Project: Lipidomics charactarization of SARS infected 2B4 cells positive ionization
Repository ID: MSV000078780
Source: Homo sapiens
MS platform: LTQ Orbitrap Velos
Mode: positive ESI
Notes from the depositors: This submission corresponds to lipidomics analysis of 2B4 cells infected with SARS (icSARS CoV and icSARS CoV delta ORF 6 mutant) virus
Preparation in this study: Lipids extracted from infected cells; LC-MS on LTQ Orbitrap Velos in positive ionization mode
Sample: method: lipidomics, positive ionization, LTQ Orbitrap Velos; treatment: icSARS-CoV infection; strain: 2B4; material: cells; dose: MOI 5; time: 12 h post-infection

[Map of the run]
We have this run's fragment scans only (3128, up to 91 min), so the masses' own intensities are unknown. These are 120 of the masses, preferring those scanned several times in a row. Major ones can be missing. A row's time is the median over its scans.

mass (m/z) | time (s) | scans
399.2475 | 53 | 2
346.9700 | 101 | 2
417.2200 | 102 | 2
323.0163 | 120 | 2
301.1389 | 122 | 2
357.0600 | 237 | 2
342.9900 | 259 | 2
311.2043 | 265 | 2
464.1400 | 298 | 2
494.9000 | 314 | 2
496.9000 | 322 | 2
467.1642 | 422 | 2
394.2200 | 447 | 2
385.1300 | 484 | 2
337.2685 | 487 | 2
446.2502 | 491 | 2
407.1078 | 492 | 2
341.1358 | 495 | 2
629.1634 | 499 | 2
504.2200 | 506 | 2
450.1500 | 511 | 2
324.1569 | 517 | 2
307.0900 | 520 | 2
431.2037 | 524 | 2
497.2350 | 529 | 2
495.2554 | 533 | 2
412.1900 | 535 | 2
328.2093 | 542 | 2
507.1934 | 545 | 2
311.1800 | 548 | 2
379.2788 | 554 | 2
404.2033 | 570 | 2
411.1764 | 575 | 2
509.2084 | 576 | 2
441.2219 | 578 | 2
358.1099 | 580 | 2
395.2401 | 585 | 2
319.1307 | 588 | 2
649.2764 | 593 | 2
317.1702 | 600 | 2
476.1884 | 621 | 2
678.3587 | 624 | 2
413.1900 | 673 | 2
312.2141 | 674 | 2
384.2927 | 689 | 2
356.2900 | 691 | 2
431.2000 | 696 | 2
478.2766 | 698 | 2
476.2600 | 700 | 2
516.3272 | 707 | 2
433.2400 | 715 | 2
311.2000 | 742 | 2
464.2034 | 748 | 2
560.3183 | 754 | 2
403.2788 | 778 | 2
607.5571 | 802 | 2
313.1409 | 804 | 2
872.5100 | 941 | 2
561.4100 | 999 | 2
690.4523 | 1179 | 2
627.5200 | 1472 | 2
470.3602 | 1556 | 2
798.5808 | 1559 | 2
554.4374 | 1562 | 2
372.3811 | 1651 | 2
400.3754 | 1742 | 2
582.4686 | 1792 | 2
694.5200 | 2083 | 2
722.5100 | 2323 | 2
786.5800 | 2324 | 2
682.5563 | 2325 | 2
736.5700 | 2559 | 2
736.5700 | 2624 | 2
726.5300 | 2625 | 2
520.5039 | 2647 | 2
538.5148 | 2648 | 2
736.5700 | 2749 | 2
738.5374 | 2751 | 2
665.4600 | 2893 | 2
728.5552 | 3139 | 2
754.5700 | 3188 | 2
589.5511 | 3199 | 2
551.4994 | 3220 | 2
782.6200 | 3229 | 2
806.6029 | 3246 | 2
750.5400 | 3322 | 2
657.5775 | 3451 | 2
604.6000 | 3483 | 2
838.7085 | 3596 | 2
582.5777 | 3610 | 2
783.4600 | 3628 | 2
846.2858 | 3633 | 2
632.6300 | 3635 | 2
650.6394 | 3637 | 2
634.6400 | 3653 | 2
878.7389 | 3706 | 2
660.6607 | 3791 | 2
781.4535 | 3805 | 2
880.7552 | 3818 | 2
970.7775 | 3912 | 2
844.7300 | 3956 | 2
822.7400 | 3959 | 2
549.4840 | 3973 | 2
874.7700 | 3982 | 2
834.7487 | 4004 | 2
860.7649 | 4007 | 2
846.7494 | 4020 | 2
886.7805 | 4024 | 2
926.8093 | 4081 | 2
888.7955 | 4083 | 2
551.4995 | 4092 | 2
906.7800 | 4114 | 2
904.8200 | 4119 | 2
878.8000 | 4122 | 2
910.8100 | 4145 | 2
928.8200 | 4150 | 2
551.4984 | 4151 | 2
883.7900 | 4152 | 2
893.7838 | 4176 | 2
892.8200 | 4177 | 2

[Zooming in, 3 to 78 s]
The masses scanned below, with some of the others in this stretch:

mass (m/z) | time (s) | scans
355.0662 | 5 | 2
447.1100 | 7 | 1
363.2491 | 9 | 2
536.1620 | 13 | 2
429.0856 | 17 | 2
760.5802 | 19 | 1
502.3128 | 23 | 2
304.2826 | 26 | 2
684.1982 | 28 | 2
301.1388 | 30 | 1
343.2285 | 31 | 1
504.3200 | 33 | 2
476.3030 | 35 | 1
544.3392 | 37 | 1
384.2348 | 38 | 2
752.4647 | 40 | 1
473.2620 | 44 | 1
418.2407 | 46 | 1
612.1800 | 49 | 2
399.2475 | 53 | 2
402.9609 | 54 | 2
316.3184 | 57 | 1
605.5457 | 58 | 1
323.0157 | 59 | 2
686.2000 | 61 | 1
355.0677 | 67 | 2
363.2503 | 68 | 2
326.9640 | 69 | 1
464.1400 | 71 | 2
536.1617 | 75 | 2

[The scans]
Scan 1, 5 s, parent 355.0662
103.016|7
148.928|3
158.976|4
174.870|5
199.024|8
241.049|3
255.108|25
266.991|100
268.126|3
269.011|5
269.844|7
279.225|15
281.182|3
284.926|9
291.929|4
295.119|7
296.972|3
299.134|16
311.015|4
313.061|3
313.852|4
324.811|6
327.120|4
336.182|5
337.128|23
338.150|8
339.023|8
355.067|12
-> Likely siloxane background ion. A better scan would help confirm this.

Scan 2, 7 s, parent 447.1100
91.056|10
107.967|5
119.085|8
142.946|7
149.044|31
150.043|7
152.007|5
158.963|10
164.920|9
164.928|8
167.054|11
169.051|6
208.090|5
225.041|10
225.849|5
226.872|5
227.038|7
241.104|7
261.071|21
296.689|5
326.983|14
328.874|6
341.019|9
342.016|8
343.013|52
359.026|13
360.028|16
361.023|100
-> Fragments with one fitting formula: 149.044 C5H9O5+, 119.085 C9H11+.

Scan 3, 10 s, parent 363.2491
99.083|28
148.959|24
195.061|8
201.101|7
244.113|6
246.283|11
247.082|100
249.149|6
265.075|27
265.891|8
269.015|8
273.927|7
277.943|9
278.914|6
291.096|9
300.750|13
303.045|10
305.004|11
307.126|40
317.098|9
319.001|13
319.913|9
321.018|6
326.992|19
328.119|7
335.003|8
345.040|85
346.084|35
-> Best ion formula, uncertain: C22H35O4+. A better scan would help confirm this. Some main peaks are unassigned, so the spectrum may be mixed.

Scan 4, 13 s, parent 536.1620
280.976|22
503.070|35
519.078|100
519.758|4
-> Likely siloxane background ion. A better scan would help confirm this.

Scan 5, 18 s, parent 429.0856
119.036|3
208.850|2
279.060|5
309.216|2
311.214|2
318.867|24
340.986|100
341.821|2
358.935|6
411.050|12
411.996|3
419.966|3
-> Likely siloxane background ion. A better scan would help confirm this.

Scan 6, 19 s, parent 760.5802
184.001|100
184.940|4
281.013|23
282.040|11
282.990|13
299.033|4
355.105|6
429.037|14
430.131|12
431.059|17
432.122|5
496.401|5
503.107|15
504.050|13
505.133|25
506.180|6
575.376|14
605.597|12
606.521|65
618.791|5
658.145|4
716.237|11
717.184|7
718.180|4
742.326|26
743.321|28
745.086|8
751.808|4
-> Best ion formula, uncertain: C42H83NO8P+.

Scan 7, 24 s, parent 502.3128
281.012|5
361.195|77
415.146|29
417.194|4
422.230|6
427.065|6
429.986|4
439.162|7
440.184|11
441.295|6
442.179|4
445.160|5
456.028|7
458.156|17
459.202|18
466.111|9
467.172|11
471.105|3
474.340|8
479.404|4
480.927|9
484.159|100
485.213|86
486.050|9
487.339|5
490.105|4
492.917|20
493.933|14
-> Best ion formula, uncertain: C29H44NO6+. A better scan would help confirm this. Some main peaks are unassigned, so the spectrum may be mixed.

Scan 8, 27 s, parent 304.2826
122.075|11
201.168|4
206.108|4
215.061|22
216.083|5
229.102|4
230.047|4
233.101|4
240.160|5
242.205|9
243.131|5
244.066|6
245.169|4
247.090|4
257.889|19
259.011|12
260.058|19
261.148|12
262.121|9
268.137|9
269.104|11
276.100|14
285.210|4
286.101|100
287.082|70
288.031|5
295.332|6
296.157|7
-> Composition C17H38NO3+; not identified further. A better scan would help confirm this. Some main peaks are unassigned, so the spectrum may be mixed.

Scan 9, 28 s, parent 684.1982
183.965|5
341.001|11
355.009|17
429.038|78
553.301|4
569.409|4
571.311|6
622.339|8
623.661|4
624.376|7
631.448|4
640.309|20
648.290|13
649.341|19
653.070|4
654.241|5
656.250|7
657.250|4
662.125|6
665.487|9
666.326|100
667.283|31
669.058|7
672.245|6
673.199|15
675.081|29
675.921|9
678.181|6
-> Likely siloxane background ion. A better scan would help confirm this.

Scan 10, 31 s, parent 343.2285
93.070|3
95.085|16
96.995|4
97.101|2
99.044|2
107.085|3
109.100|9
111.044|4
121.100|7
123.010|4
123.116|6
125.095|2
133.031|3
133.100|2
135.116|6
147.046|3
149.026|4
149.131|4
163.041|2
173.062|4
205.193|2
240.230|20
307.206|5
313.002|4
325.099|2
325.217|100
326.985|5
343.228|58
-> Precursor loses H2O to 325.217. Fragments with one fitting formula: 135.116 C10H15+, 123.116 C9H15+, 121.100 C9H13+, 109.100 C8H13+, 95.085 C7H11+. Tentative formulas, best first: C19H35O3S+, score 0.18.

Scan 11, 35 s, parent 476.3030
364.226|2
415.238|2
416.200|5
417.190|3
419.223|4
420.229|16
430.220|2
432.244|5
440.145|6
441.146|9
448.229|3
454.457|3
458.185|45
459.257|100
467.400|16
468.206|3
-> Composition C20H46NO11+; not identified further. A better scan would help confirm this. Some main peaks are unassigned, so the spectrum may be mixed.

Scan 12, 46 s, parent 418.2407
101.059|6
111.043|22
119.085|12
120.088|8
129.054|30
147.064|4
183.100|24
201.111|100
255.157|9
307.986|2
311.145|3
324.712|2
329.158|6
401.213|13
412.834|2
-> Composition C20H36NO8+; not identified further.
Peak assignments:
  401.213: C20H33O8+
  329.158: C16H25O7+
  255.157: C14H23O4+
  201.111: C10H17O4+
  183.100: C10H15O3+
  147.064: C6H11O4+
  129.054: C6H9O3+
  119.085: C9H11+
  111.043: C6H7O2+
  101.059: C5H9O2+

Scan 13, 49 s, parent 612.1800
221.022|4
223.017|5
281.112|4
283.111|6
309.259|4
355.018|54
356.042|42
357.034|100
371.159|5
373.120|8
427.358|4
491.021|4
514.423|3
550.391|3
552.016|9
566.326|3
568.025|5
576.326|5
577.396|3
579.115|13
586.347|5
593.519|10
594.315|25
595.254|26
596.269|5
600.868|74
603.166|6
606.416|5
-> Likely siloxane background ion. A better scan would help confirm this.

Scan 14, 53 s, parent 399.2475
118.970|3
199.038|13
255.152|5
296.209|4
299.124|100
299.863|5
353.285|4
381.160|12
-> Likely Tri(butoxyethyl)phosphate, CCCCOCCOP(=O)(OCCOCCCC)OCCOCCCC or a close isomer (C18H39O7P, [M+H]+). Class: Organic phosphoric acids and derivatives. A better scan would help confirm this.
Peak assignments:
  299.124: C11H24O7P+
Candidates for C18H39O7P [M+H]+, with the chance of each:
  Tri(butoxyethyl)phosphate, CCCCOCCOP(=O)(OCCOCCCC)OCCOCCCC, p=0.31
  other, p=0.69

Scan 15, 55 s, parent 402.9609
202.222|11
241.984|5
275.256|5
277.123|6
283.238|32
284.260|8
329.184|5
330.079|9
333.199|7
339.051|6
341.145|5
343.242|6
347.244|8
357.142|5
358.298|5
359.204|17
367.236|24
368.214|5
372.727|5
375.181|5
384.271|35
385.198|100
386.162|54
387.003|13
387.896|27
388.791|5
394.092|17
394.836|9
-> Likely inorganic or metal-containing ion. A better scan would help confirm this.

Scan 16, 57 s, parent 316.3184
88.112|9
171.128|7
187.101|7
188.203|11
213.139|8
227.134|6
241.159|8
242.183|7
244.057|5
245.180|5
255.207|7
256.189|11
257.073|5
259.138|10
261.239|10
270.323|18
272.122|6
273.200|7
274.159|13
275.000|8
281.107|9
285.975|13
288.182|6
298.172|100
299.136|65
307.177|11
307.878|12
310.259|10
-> Best ion formula, uncertain: C19H42NO2+. Some main peaks are unassigned, so the spectrum may be mixed.

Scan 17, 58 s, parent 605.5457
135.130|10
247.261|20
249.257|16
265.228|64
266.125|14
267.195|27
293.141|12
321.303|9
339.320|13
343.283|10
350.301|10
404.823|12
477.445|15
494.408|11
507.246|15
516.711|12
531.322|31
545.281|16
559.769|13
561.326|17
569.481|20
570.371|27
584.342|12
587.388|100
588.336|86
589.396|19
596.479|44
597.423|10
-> Best ion formula, uncertain: C39H73O4+. A better scan would help confirm this. Some main peaks are unassigned, so the spectrum may be mixed.

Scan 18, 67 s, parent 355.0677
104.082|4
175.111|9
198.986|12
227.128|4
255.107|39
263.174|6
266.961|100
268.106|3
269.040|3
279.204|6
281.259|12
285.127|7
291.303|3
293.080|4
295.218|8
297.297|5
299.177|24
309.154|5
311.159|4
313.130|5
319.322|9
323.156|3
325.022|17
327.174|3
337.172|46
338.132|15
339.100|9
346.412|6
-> Likely siloxane background ion. A better scan would help confirm this.

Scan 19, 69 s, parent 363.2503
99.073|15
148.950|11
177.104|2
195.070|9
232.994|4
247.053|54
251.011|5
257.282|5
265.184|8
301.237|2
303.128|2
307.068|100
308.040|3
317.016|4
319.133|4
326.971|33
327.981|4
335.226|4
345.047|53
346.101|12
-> Best ion formula, uncertain: C22H35O4+. Some main peaks are unassigned, so the spectrum may be mixed.

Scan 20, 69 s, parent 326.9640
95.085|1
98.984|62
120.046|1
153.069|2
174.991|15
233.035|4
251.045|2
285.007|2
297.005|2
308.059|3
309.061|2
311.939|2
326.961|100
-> No confident match or formula.

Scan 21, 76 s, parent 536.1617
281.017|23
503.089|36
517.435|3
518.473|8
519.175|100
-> Likely siloxane background ion. A better scan would help confirm this.

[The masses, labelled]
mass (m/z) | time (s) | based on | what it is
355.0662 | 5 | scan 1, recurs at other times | probably a siloxane background ion (perhaps background, or a peak's tail)
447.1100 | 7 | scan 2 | unknown
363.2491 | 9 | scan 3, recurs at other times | tentatively C22H35O4+ (the spectrum may be mixed) (perhaps background, or a peak's tail)
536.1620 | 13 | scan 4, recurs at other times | probably a siloxane background ion (perhaps background, or a peak's tail)
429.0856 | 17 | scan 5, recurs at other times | probably a siloxane background ion (perhaps background, or a peak's tail)
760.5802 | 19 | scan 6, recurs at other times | tentatively C42H83NO8P+ (perhaps background, or a peak's tail)
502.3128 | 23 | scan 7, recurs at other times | tentatively C29H44NO6+ (the spectrum may be mixed) (perhaps background, or a peak's tail)
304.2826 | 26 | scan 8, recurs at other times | probably C17H38NO3+ (the spectrum may be mixed) (perhaps background, or a peak's tail)
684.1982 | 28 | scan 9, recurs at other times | probably a siloxane background ion (perhaps background, or a peak's tail)
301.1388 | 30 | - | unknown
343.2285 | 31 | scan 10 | unknown
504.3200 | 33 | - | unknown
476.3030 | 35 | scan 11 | probably C20H46NO11+ (the spectrum may be mixed)
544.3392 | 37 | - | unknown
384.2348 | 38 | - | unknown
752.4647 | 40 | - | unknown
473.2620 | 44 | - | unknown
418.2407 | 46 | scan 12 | C20H36NO8+
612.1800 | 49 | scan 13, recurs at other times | probably a siloxane background ion (perhaps background, or a peak's tail)
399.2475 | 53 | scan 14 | likely Tri(butoxyethyl)phosphate or an isomer, C18H39O7P [M+H]+, usually a lab contaminant
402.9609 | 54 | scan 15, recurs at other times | probably an inorganic or metal-containing ion (perhaps background, or a peak's tail)
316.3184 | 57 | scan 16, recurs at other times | tentatively C19H42NO2+ (the spectrum may be mixed) (perhaps background, or a peak's tail)
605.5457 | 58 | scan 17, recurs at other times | tentatively C39H73O4+ (the spectrum may be mixed) (perhaps background, or a peak's tail)
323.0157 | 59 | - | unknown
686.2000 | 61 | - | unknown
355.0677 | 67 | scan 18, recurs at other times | probably a siloxane background ion (perhaps background, or a peak's tail)
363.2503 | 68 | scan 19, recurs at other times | tentatively C22H35O4+ (the spectrum may be mixed) (perhaps background, or a peak's tail)
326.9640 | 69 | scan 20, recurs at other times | unknown (perhaps background, or a peak's tail)
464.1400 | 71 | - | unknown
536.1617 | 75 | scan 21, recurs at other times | probably a siloxane background ion (perhaps background, or a peak's tail)